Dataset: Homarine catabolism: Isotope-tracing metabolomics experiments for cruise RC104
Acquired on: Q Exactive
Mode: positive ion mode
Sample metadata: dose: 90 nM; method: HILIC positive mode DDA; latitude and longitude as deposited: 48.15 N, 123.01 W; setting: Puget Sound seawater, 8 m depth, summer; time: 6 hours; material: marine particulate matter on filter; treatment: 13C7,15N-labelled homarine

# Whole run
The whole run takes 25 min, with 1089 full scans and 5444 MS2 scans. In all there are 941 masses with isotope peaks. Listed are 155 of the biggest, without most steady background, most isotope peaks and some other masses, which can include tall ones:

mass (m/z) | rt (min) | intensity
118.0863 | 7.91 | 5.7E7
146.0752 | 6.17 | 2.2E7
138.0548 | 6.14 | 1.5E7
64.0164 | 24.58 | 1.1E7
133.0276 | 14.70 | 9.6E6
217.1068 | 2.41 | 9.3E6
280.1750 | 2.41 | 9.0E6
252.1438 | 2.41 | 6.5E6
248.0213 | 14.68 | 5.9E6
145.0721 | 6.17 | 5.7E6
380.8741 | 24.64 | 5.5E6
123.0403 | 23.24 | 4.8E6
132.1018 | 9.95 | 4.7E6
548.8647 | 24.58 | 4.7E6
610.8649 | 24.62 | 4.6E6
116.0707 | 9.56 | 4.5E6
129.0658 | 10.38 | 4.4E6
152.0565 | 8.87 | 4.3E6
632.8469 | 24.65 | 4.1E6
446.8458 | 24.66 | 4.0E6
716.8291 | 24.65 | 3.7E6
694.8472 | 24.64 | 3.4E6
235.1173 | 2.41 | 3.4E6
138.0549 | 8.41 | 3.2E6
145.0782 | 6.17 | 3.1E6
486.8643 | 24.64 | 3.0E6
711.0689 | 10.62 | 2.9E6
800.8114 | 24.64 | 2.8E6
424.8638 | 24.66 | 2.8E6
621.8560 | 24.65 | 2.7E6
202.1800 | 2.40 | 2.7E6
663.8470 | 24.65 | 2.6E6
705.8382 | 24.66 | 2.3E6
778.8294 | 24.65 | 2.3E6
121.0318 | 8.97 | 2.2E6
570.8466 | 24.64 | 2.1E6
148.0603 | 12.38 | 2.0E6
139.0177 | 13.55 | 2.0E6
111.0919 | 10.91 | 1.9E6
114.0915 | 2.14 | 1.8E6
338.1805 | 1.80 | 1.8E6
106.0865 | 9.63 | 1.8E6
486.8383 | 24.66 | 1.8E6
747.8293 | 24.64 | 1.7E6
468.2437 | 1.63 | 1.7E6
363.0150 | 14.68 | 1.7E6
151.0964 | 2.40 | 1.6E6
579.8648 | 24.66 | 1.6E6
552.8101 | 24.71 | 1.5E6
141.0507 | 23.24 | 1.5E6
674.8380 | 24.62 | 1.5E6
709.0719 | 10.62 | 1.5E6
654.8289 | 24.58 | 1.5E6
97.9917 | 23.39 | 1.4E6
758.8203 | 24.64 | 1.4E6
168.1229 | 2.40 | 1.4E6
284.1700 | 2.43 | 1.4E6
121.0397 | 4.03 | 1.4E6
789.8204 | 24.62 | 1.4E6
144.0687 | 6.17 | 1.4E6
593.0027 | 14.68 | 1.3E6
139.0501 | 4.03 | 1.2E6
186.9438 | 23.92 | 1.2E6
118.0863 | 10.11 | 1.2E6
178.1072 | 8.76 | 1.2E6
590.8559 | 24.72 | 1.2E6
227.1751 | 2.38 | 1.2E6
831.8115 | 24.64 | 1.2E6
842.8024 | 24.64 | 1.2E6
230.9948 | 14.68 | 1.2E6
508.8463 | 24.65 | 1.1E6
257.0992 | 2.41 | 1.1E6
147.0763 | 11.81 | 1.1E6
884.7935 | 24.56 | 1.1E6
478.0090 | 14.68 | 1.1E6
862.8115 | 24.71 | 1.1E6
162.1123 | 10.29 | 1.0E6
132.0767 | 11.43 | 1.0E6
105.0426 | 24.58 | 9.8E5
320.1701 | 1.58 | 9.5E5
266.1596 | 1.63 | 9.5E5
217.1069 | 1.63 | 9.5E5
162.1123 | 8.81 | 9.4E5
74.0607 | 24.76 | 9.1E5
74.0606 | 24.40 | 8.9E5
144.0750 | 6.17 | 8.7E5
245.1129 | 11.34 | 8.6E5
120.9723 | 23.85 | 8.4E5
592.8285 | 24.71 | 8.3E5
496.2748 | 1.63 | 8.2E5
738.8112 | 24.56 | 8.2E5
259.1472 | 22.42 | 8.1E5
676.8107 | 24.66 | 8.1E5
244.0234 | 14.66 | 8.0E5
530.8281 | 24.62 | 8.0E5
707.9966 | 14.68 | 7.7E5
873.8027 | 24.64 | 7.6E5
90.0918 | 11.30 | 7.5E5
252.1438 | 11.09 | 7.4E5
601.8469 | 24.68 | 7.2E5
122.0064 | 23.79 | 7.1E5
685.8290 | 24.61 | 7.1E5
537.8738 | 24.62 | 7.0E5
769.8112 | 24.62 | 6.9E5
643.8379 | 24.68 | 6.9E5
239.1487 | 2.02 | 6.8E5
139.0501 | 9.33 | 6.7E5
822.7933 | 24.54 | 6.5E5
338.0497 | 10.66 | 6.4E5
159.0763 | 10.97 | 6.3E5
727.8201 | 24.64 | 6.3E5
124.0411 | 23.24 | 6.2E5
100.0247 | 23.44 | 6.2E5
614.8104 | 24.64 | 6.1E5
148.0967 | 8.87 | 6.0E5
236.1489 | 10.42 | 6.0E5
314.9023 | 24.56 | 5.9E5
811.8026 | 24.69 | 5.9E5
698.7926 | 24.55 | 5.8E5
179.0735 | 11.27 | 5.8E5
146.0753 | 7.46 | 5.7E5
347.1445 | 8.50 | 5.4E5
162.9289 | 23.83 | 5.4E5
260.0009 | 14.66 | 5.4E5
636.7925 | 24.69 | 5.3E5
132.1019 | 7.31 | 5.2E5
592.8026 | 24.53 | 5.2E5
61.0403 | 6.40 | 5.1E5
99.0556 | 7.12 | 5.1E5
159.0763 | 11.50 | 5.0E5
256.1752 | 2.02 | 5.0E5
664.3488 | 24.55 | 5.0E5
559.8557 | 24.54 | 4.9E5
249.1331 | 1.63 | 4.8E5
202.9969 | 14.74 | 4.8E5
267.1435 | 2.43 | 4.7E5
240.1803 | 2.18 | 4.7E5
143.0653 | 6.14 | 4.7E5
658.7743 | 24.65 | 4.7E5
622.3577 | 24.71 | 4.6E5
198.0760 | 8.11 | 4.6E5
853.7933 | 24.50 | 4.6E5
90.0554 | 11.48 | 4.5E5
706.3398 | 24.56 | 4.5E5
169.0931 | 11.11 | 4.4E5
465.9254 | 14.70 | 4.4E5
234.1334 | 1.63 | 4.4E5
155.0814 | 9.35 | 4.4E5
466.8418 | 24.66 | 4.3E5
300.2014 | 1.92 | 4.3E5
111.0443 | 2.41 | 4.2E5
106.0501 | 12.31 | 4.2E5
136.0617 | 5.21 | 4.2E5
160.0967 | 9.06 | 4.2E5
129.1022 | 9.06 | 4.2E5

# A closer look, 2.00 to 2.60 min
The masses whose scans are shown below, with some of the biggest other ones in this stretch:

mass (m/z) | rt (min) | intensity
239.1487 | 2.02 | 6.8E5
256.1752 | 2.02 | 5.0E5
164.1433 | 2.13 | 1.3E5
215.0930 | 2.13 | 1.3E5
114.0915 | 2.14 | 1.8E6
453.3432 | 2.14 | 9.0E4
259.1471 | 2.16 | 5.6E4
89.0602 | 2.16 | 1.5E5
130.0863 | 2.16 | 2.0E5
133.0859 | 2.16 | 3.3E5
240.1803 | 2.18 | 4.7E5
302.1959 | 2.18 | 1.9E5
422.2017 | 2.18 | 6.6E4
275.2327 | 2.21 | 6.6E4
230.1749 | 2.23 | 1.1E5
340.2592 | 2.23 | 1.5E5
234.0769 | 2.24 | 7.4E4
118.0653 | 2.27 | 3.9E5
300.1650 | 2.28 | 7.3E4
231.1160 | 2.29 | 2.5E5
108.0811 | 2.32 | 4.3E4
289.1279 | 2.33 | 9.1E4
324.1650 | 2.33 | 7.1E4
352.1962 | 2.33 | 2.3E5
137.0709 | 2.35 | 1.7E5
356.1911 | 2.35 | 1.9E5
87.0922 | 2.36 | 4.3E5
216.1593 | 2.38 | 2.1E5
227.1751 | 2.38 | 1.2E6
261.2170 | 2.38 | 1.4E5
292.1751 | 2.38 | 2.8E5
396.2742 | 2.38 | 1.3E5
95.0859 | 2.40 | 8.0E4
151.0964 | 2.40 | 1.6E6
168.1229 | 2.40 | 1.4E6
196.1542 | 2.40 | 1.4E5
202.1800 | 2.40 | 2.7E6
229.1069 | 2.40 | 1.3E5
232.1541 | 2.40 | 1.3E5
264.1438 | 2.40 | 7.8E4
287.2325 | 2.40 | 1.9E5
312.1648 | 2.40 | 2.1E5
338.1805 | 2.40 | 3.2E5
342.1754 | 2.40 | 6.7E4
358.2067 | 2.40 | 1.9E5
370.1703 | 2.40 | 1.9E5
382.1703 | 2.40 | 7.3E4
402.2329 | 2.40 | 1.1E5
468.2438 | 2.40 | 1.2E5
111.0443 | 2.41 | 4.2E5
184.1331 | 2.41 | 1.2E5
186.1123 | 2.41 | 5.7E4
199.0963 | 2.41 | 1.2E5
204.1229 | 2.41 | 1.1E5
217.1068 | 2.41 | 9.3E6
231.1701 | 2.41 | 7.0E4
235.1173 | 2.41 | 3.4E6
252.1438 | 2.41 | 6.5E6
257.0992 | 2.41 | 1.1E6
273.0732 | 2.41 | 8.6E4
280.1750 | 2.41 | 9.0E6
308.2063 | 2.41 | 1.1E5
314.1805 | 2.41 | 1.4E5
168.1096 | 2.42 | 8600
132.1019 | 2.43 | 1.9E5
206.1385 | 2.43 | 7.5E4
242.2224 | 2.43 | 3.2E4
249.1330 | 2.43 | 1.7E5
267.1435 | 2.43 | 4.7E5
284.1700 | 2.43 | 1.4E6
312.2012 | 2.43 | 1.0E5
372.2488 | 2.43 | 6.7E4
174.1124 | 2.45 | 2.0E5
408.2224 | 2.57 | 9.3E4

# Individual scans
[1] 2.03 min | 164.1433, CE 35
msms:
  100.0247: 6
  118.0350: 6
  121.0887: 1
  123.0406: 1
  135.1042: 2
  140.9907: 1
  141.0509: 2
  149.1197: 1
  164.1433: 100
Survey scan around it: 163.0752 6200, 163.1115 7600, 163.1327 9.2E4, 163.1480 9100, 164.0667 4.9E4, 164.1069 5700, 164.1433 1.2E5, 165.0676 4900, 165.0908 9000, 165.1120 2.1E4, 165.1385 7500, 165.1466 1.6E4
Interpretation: Best ion formula, uncertain: C11H18N+.

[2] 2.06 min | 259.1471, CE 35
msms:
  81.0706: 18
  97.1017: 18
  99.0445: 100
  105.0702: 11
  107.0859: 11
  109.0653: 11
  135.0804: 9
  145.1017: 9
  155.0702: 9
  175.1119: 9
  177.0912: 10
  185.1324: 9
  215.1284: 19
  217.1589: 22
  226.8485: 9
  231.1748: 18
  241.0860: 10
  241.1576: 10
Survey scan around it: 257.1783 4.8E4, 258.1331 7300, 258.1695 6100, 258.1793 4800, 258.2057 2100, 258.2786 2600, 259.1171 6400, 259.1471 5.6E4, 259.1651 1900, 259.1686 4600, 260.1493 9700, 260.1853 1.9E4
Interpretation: Fragments with one fitting formula: 109.0653 C7H9O+, 107.0859 C8H11+, 105.0702 C8H9+, 99.0445 C5H7O2+, 97.1017 C7H13+. Ranked ion formulas (unconfirmed): C12H23N2O2S+, score 0.40.

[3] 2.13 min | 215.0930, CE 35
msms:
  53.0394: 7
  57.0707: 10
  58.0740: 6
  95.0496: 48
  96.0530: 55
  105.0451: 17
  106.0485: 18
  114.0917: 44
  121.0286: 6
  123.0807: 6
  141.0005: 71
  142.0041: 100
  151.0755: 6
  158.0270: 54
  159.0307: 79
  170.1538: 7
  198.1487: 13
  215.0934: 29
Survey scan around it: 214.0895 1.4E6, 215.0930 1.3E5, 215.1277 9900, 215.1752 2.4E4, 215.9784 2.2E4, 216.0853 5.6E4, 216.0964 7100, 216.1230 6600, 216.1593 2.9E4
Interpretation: Mass differences fit C4H8 to 159.0307. Fragments with one fitting formula: 123.0807 C8H11O+, 114.0917 C6H12NO+, 105.0451 C6H5N2+, 95.0496 C6H7O+.

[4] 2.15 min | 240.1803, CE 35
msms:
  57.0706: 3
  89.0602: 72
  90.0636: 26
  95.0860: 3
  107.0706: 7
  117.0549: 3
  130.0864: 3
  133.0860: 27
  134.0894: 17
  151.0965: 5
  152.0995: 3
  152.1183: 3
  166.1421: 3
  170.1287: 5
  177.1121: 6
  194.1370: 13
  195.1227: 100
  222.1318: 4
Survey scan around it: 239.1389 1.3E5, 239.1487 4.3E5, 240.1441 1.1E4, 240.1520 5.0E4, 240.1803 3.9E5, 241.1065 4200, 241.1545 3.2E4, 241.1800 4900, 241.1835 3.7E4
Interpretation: Mass differences fit C2H7N to 195.1227. [M+NH4]+ of C10H22O5, probably 3,6,9,12-Tetraoxatetradecan-1-ol, CCOCCOCCOCCOCCO. Estimated probability 0.71. Class: Organooxygen compounds.
Chance of each structure for C10H22O5 [M+NH4]+:
  3,6,9,12-Tetraoxatetradecan-1-ol, CCOCCOCCOCCOCCO (0.71)
  not listed (0.29)

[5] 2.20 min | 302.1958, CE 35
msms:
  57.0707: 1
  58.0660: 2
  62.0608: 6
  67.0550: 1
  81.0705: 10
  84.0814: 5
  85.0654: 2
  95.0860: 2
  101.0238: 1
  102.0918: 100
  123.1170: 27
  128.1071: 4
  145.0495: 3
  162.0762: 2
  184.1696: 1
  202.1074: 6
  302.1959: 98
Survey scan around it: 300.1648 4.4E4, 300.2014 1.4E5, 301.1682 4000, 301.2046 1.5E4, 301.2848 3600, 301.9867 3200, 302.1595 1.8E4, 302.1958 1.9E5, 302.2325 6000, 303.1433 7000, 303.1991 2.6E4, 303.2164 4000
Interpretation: Fragments: 202.1074 C9H16NO4+, 123.1170 C9H15+, 102.0918 C5H12NO+, 84.0814 C5H10N+, 81.0705 C6H9+, 62.0608 C2H8NO+. [M+H]+ of C15H27NO5; best candidate, uncertain: CC1(C)CC(OC(=O)CCC(=O)O)CC(C)(C)N1CCO. Estimated probability 0.54.
Chance of each structure for C15H27NO5 [M+H]+:
  CC1(C)CC(OC(=O)CCC(=O)O)CC(C)(C)N1CCO (0.54)
  CC1(C)CC(O)CC(C)(C)N1CCOC(=O)CCC(=O)O (0.07)
  CCON1C(C)(C)CC(OC(=O)CCC(=O)O)CC1(C)C (0.03)
  not listed (0.36)

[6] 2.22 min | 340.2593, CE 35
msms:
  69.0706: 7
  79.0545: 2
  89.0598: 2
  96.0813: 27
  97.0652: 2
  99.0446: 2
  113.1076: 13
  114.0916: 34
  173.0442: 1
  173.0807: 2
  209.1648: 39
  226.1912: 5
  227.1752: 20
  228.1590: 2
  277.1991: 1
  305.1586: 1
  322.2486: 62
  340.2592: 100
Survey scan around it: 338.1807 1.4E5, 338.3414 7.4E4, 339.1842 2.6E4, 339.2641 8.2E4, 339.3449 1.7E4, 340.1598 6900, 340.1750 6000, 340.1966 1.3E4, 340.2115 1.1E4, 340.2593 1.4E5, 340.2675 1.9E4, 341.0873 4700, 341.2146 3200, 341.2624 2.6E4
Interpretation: Mass differences fit H2O to 322.2486. Ion formula C18H34N3O3+; adduct and structure open. Estimated probability 0.99. Class: Lactams.

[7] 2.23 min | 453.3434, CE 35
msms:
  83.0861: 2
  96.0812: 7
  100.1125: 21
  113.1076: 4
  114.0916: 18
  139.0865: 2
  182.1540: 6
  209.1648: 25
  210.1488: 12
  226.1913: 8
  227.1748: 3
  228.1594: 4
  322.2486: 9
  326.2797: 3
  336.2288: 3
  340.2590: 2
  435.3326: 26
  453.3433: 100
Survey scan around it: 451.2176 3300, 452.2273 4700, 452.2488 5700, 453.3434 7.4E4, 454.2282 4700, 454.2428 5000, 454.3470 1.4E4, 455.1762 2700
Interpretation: Peaks explained: 209.1648 C12H21N2O+, 114.0916 C6H12NO+, 100.1125 C6H14N+. Ion formula C24H45N4O4+; adduct and structure open. Estimated probability 0.99. Class: Lactams.

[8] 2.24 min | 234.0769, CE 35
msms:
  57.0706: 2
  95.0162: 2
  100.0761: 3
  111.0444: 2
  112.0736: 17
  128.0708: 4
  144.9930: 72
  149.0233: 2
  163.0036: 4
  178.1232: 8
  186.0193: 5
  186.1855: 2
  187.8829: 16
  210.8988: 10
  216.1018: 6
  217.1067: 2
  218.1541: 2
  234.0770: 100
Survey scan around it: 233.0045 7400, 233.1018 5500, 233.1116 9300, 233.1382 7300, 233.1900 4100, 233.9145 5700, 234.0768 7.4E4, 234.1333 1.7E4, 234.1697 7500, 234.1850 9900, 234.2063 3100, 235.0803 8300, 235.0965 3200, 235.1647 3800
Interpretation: [M+Na]+ of C7H17NO4S; best candidate, uncertain: C[N+](C)(CCO)CCCS(=O)(=O)[O-]. Estimated probability 0.53. Class: Organic sulfonic acids and derivatives.
Chance of each structure for C7H17NO4S [M+Na]+:
  C[N+](C)(CCO)CCCS(=O)(=O)[O-] (0.53)
  not listed (0.47)

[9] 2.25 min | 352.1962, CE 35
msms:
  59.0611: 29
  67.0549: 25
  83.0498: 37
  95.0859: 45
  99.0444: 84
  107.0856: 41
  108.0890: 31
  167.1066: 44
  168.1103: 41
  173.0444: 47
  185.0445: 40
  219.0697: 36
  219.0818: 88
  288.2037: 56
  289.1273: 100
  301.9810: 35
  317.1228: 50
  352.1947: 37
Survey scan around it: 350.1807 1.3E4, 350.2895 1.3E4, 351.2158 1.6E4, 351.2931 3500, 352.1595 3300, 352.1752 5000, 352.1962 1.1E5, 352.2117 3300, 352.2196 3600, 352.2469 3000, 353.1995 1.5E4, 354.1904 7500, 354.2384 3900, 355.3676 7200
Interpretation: Fragments with one fitting formula: 107.0856 C8H11+, 99.0444 C5H7O2+, 95.0859 C7H11+, 83.0498 C5H7O+.

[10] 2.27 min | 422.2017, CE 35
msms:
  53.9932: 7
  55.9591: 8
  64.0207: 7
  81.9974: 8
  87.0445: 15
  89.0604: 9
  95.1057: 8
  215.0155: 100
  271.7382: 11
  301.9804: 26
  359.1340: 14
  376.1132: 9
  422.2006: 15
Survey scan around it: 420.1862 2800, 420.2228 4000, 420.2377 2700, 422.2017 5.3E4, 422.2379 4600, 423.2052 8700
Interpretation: Best ion formula, uncertain: C18H32NO10+. A better scan would help confirm this. Some main peaks are unassigned, so the spectrum may be mixed.

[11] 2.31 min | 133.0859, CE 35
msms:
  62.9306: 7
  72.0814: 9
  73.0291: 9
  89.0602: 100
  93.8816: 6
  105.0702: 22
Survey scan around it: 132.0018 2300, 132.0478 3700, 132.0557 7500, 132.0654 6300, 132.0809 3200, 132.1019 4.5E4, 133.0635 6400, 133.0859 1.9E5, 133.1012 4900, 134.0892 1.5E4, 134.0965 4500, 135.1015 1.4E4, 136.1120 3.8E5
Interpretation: Fragments with one fitting formula: 89.0602 C4H9O2+. Ranked ion formulas (unconfirmed): C6H13O3+, score 0.53. Top candidate: [M+H]+ of C6H12O3.

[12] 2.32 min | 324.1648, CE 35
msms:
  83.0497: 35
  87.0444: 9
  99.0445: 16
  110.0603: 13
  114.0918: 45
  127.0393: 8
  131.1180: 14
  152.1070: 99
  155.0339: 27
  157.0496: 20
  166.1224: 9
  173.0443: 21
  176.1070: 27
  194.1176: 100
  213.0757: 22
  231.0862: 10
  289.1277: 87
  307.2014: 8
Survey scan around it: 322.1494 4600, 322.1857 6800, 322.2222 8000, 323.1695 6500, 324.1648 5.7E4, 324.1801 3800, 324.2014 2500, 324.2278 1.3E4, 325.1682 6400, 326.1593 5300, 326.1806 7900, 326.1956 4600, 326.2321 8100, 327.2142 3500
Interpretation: Mass differences fit H2O + NH3 to 289.1277. Best ion formula, uncertain: C13H26NO8+. This ion alone may not settle the call. Estimated probability 0.56.

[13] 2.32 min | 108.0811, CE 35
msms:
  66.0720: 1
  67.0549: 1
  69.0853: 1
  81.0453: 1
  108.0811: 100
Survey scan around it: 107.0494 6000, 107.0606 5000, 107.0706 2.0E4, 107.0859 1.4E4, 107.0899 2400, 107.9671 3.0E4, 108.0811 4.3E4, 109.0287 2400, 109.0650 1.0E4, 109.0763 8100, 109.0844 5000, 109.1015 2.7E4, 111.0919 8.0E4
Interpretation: Best ion formula, uncertain: C7H10N+. A better scan would help confirm this.

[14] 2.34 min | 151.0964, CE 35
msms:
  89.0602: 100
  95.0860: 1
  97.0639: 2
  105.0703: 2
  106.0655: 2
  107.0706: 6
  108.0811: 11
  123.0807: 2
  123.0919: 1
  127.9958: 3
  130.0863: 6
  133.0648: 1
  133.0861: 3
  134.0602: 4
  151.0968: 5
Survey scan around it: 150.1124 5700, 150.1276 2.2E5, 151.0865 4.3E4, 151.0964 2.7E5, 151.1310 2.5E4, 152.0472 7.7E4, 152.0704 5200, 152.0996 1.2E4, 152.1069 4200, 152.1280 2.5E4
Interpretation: [M+H]+ of C6H14O4, probably Triethylene glycol, OCCOCCOCCO. Estimated probability 0.74. Class: Organooxygen compounds. A better scan would help confirm this.
Chance of each structure for C6H14O4 [M+H]+:
  Triethylene glycol, OCCOCCOCCO (0.74)
  not listed (0.26)

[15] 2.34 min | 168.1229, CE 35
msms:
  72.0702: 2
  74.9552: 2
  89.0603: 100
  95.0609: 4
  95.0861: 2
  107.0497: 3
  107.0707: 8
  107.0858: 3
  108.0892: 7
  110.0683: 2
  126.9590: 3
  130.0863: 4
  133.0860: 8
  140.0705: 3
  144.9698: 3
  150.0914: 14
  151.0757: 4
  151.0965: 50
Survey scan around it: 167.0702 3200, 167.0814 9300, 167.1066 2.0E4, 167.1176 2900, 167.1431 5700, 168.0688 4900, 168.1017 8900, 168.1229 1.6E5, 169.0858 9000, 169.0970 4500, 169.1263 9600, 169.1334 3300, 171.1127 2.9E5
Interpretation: Appears at about the same time as scan 14, and together they fit one molecule, C6H14O4, as [M+H]+ there and [M+NH4]+ here. Mass differences fit NH3 to 151.0965. [M+NH4]+ of C6H14O4, probably Triethylene glycol, OCCOCCOCCO. Estimated probability 0.70. Class: Organooxygen compounds. A better scan would help confirm this.
Chance of each structure for C6H14O4 [M+NH4]+:
  Triethylene glycol, OCCOCCOCCO (0.70)
  not listed (0.30)

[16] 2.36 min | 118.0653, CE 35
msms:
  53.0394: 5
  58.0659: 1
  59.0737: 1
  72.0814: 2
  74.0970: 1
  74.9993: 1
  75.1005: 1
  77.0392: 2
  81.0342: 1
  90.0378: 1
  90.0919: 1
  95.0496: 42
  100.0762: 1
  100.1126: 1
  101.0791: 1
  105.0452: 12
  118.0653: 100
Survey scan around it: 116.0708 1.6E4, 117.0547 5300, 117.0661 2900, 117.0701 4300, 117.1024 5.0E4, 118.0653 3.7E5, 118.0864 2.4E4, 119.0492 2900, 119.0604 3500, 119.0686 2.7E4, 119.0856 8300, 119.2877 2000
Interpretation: Assigned product ions: 77.0392 C6H5+, 53.0394 C4H5+. Best ion formula, uncertain: C8H8N+.

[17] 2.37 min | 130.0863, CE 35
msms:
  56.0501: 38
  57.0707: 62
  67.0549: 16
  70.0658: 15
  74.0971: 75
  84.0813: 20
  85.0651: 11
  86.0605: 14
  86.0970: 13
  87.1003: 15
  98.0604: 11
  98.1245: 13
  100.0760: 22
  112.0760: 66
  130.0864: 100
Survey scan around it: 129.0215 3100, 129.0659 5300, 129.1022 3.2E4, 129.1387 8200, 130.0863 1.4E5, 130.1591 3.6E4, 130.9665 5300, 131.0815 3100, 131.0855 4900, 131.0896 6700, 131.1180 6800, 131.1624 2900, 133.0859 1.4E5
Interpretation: Mass differences fit H2O to 112.0760, CH2O to 100.0760, CH2O2 to 84.0813, C2H4O2 to 70.0658. Likely formula C6H11NO2 ([M+H]+, ion C6H12NO2+). Estimated probability 0.85.
Chance of each structure for C6H11NO2 [M+H]+:
  2-iminohexanoic acid, CCCCC(=N)C(=O)O (0.07)
  2-imino-3-methylpentanoic acid, CCC(C)C(=N)C(=O)O (0.07)
  N-(2-methylpropyl)-2-oxoacetamide, CC(C)CNC(=O)C=O (0.06)
  not listed (0.80)

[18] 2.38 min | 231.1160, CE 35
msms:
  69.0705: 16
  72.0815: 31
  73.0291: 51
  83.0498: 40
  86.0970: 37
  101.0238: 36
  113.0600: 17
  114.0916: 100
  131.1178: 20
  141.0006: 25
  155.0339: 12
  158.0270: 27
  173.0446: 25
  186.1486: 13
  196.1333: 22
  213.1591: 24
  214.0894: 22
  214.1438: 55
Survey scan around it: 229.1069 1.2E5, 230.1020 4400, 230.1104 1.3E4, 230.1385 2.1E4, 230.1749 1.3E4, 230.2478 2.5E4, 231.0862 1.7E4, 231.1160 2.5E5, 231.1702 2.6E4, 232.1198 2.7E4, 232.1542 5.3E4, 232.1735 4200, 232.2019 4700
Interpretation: Mass differences fit NH3 to 214.0894. Likely formula C10H15NO2S ([M+NH4]+, ion C10H19N2O2S+). A better scan would help confirm this. Estimated probability 0.74.

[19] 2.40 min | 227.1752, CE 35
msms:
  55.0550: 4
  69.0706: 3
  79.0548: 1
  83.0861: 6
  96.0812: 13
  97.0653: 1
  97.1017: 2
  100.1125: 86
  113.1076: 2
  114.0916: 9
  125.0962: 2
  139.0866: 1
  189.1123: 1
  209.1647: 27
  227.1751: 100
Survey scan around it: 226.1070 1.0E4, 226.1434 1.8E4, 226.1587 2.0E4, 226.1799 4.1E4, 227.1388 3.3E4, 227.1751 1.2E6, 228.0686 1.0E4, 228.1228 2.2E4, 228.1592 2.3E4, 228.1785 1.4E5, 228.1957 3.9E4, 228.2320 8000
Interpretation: Assigned ions: 209.1647 C12H21N2O+, 100.1125 C6H14N+, 96.0812 C6H10N+. Ion formula C12H23N2O2+; adduct and structure open. Estimated probability 0.99.

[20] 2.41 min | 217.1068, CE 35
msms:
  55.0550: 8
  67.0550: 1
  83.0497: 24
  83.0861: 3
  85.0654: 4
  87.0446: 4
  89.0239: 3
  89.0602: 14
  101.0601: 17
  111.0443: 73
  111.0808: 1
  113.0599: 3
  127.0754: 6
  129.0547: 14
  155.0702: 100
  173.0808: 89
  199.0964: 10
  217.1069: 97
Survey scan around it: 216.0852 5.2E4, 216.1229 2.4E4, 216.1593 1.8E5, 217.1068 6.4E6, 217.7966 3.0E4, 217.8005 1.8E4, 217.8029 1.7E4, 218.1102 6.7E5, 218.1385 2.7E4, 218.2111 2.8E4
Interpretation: Ion formula C10H17O5+; adduct and structure open. Estimated probability 0.99.

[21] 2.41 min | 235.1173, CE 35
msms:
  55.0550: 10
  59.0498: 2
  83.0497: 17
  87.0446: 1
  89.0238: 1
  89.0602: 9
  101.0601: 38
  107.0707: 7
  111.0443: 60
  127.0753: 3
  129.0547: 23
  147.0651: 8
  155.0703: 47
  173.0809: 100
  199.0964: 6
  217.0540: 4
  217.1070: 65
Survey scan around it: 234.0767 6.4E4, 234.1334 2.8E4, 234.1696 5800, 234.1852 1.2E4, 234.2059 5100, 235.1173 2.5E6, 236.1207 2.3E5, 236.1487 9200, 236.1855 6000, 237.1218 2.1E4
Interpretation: Mass differences fit H2O to 217.1070, C6H12O6 to 55.0550. Fragment formulas: 217.1070 C10H17O5+, 173.0809 C8H13O4+, 155.0703 C8H11O3+, 129.0547 C6H9O3+, 111.0443 C6H7O2+, 101.0601 C5H9O2+. [M+H]+ of C10H18O6; best candidate, uncertain: 6-[2-(2-hydroxyethoxy)ethoxy]-6-oxohexanoic acid, O=C(O)CCCCC(=O)OCCOCCO. Estimated probability 0.53. Class: Hydroxy acids and derivatives.
Chance of each structure for C10H18O6 [M+H]+:
  6-[2-(2-hydroxyethoxy)ethoxy]-6-oxohexanoic acid, O=C(O)CCCCC(=O)OCCOCCO (0.53)
  bis(2-hydroxyethyl) hexanedioate, O=C(CCCCC(=O)OCCO)OCCO (0.18)
  not listed (0.29)

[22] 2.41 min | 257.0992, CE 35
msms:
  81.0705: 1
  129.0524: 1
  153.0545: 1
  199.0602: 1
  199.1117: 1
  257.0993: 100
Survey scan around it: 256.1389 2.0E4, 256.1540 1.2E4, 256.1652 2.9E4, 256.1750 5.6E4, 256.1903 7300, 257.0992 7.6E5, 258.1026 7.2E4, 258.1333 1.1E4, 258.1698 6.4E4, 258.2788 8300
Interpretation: Elutes with scan 21, and together they fit one molecule, C10H18O6, as [M+H]+ there and [M+Na]+ here. That would make the ion C10H18NaO6+.

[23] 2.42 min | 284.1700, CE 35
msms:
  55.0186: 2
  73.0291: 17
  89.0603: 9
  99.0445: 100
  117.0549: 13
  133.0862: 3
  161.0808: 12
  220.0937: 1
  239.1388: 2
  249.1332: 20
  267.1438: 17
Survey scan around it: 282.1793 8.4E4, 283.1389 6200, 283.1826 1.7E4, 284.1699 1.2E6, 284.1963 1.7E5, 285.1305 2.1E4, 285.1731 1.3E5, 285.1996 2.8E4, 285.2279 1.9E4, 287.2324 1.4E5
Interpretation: Ion formula C11H26NO7+; adduct and structure open. Estimated probability 1.00.

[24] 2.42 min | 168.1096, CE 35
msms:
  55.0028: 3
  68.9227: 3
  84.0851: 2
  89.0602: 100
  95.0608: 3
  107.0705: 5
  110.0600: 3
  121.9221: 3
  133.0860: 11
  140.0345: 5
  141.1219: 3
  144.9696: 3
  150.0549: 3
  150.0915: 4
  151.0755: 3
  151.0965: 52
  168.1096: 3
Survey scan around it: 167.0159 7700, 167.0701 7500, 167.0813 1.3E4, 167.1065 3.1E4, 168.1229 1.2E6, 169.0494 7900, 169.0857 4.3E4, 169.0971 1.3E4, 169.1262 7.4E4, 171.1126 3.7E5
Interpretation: No confident match or formula. The spectrum may be mixed.

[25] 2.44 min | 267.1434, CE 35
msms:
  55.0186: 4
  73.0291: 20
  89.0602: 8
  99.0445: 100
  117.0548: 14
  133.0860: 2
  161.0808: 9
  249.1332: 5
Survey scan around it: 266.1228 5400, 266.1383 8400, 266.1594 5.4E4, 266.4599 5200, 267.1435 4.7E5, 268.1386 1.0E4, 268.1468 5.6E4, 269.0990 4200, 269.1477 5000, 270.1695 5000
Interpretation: Comes out with scan 23, and the two masses fit one molecule, C11H22O7, as [M+NH4]+ there and [M+H]+ here. The ion is then C11H23O7+.

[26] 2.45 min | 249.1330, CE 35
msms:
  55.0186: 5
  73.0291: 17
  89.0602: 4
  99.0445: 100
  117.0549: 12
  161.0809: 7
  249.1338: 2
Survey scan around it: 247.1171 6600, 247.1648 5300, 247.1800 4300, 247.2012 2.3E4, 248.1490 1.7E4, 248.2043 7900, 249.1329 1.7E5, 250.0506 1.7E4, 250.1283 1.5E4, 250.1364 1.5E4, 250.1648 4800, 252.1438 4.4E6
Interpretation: Appears at about the same time as scan 23, and together they fit one molecule, C11H22O7, as [M+NH4]+ there and [M+H-H2O]+ here. So this ion is probably C11H21O6+.

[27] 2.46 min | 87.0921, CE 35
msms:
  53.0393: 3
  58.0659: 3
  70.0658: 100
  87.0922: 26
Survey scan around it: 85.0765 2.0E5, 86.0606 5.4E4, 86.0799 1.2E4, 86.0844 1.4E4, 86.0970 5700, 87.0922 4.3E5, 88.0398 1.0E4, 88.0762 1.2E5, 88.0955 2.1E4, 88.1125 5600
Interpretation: Mass differences fit NH3 to 70.0658. Likely formula C4H10N2 ([M+H]+, ion C4H11N2+). Estimated probability 0.85.
Chance of each structure for C4H10N2 [M+H]+:
  2-methylprop-1-ene-1,1-diamine, CC(C)=C(N)N (0.11)
  1-imino-2-methylpropan-2-amine, CC(C)(N)C=N (0.04)
  but-3-ene-1,1-diamine, C=CCC(N)N (0.04)
  2-(methylideneamino)propan-2-amine, C=NC(C)(C)N (0.04)
  pyrrolidin-3-amine, NC1CCNC1 (0.03)
  not listed (0.74)

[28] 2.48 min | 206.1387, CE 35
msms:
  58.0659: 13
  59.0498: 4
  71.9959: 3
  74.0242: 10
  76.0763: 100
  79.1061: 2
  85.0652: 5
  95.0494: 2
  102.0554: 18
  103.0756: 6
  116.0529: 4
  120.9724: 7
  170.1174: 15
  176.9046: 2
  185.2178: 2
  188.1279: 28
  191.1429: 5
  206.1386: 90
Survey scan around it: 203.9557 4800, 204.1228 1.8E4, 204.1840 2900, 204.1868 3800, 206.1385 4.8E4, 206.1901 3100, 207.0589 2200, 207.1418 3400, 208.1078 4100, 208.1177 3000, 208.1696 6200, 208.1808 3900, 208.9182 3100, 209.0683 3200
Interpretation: The precursor loses H2O (water) to 188.1279. C9H19NO4, seen as [M+H]+. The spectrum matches Dexpanthenol, C(CO)CNC(=O)C(O)C(C)(C)CO (MSI level 2). Regioisomers cannot be ruled out by MS2. Class: Lipids and lipid-like molecules / Fatty Acyls.

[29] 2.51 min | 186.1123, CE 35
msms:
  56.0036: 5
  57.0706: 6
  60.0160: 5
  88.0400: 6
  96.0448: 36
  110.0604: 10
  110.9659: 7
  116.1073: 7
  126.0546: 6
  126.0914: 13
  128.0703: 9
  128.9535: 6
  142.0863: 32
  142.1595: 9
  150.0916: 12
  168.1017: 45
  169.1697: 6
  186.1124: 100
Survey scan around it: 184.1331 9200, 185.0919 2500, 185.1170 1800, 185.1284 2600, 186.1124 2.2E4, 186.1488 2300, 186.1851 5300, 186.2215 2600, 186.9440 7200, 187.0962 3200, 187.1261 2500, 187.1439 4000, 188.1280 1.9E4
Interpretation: Mass differences fit H2O to 168.1017, 2 H2O to 150.0916, C2H4O2 to 126.0914, C5H7NO3 to 57.0706. Likely formula C9H15NO3 ([M+H]+, ion C9H16NO3+). Estimated probability 0.70.

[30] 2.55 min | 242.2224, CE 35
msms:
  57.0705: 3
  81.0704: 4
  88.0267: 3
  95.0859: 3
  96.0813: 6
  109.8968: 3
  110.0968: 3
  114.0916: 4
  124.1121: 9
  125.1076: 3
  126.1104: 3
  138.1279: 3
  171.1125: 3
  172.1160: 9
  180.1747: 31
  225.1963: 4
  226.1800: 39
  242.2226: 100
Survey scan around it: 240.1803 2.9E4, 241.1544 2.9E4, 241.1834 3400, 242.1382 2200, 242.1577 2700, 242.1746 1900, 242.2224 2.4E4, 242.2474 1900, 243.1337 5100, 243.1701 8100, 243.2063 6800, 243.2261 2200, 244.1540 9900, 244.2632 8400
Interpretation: Mass differences fit NH3 to 225.1963. Fragments with one fitting formula: 124.1121 C8H14N+, 114.0916 C6H12NO+, 110.0968 C7H12N+, 96.0813 C6H10N+, 81.0704 C6H9+.

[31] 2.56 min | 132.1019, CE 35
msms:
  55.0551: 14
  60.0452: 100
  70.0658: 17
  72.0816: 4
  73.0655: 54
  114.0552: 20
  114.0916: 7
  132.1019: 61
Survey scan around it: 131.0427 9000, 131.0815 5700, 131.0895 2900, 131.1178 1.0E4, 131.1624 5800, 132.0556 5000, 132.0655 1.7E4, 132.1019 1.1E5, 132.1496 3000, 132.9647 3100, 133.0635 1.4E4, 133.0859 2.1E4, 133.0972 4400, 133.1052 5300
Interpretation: Likely formula C6H13NO2 ([M+H]+, ion C6H14NO2+). Estimated probability 0.90.

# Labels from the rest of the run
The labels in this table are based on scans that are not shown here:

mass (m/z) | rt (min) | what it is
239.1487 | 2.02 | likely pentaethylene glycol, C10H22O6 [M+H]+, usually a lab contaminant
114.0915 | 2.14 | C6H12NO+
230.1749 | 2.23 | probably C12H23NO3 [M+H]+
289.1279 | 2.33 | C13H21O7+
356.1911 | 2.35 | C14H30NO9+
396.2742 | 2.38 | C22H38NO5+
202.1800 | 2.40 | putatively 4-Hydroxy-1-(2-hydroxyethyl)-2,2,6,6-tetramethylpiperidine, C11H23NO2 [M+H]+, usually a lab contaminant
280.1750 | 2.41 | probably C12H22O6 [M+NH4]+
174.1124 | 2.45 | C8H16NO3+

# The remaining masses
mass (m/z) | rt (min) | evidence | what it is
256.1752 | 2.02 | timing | probably [M+NH4]+ of the molecule that gives 239.1487 (likely pentaethylene glycol), usually a lab contaminant
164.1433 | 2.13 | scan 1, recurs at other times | tentatively C11H18N+ (perhaps background, or a peak's tail)
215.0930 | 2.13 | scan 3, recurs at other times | not assigned (perhaps background, or a peak's tail)
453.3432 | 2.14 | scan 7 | C24H45N4O4+
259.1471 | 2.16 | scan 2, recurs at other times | not assigned (perhaps background, or a peak's tail)
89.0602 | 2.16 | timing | probably an in-source fragment of the molecule that gives 240.1803 (likely 3,6,9,12-Tetraoxatetradecan-1-ol), usually a lab contaminant
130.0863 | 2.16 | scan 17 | probably C6H11NO2 [M+H]+
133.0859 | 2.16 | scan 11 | not assigned
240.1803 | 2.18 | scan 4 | likely 3,6,9,12-Tetraoxatetradecan-1-ol, C10H22O5 [M+NH4]+, usually a lab contaminant
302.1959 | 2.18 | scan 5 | tentatively CC1(C)CC(OC(=O)CCC(=O)O)CC(C)(C)N1CCO, C15H27NO5 [M+H]+, usually a lab contaminant
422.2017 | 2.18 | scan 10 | tentatively C18H32NO10+ (the spectrum may be mixed)
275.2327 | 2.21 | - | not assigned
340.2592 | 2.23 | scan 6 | C18H34N3O3+
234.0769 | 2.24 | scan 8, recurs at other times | tentatively C[N+](C)(CCO)CCCS(=O)(=O)[O-], C7H17NO4S [M+Na]+, usually a lab contaminant (perhaps background, or a peak's tail)
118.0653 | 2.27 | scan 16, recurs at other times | tentatively C8H8N+ (perhaps background, or a peak's tail)
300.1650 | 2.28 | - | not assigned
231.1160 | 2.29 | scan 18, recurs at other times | probably C10H15NO2S [M+NH4]+ (perhaps background, or a peak's tail)
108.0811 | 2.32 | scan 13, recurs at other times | tentatively C7H10N+ (perhaps background, or a peak's tail)
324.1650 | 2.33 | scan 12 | tentatively C13H26NO8+
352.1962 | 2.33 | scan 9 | not assigned
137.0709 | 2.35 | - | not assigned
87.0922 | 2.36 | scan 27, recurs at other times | probably C4H10N2 [M+H]+ (perhaps background, or a peak's tail)
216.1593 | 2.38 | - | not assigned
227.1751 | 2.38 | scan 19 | C12H23N2O2+
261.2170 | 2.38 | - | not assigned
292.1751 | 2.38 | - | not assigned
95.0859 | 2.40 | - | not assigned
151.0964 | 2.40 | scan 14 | likely Triethylene glycol, C6H14O4 [M+H]+, usually a lab contaminant
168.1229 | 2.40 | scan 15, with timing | probably [M+NH4]+ of the molecule that gives 151.0964 (likely Triethylene glycol), usually a lab contaminant
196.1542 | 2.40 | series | likely a PEG-type polymer or detergent, in a series 44.026 Da apart in neutral mass
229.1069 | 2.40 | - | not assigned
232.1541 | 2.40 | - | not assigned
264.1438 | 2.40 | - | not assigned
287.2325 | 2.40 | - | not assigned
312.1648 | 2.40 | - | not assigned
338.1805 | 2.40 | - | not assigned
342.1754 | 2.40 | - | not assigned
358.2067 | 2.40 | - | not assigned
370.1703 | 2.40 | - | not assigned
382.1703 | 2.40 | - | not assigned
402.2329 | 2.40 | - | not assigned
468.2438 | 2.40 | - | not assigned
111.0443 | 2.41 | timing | probably an in-source fragment of the molecule that gives 235.1173 (C10H18O6), usually a lab contaminant
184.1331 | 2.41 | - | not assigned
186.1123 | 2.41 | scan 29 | probably C9H15NO3 [M+H]+
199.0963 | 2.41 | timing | probably [M+H-2H2O]+ of the molecule that gives 235.1173 (C10H18O6), usually a lab contaminant
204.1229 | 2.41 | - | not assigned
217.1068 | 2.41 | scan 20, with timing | probably [M+H-H2O]+ of the molecule that gives 235.1173 (C10H18O6), usually a lab contaminant
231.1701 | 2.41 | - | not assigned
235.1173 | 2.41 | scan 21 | tentatively 6-[2-(2-hydroxyethoxy)ethoxy]-6-oxohexanoic acid, C10H18O6 [M+H]+, usually a lab contaminant
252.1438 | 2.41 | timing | probably [M+NH4]+ of the molecule that gives 235.1173 (C10H18O6), usually a lab contaminant
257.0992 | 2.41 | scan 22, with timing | probably [M+Na]+ of the molecule that gives 235.1173 (C10H18O6), usually a lab contaminant
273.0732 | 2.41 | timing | probably [M+K]+ of the molecule that gives 235.1173 (C10H18O6), usually a lab contaminant
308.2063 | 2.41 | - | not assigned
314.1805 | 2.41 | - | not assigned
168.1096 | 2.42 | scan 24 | not assigned
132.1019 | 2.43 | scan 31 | probably C6H13NO2 [M+H]+
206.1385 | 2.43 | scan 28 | putatively Dexpanthenol, C9H19NO4 [M+H]+
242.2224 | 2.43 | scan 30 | not assigned
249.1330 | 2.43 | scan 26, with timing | probably [M+H-H2O]+ of the molecule that gives 284.1700 (C11H22O7), in a PEG-type series, so probably a contaminant
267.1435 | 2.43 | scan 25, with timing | probably [M+H]+ of the molecule that gives 284.1700 (C11H22O7), in a PEG-type series, so probably a contaminant
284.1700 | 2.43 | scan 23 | C11H26NO7+, which with 267.1435 and 249.1330 fits [M+NH4]+ of C11H22O7, in a PEG-type series, so probably a contaminant
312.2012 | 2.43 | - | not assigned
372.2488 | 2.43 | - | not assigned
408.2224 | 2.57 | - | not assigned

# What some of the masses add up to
- At 2.02 min, 2 masses probably come from one molecule, likely pentaethylene glycol (C10H22O6), usually a lab contaminant: 239.1487 [M+H]+ and 256.1752 [M+NH4]+.
- At 2.18 min, 2 masses probably come from one molecule, likely 3,6,9,12-Tetraoxatetradecan-1-ol (C10H22O5), usually a lab contaminant: 240.1803 [M+NH4]+ and 89.0602 fragment.
- At 2.40 min, 2 masses probably come from one molecule, likely Triethylene glycol (C6H14O4), usually a lab contaminant: 151.0964 [M+H]+ and 168.1229 [M+NH4]+.
- At 2.41 min, 7 masses probably come from one molecule, tentatively 6-[2-(2-hydroxyethoxy)ethoxy]-6-oxohexanoic acid (C10H18O6), usually a lab contaminant: 235.1173 [M+H]+, 257.0992 [M+Na]+, 252.1438 [M+NH4]+, 273.0732 [M+K]+, 217.1068 [M+H-H2O]+, 199.0963 [M+H-2H2O]+ and 111.0443 fragment.
- At 2.43 min, 3 masses probably come from one molecule, C11H22O7, in a PEG-type series, so probably a contaminant: 284.1700 [M+NH4]+, 267.1435 [M+H]+ and 249.1330 [M+H-H2O]+.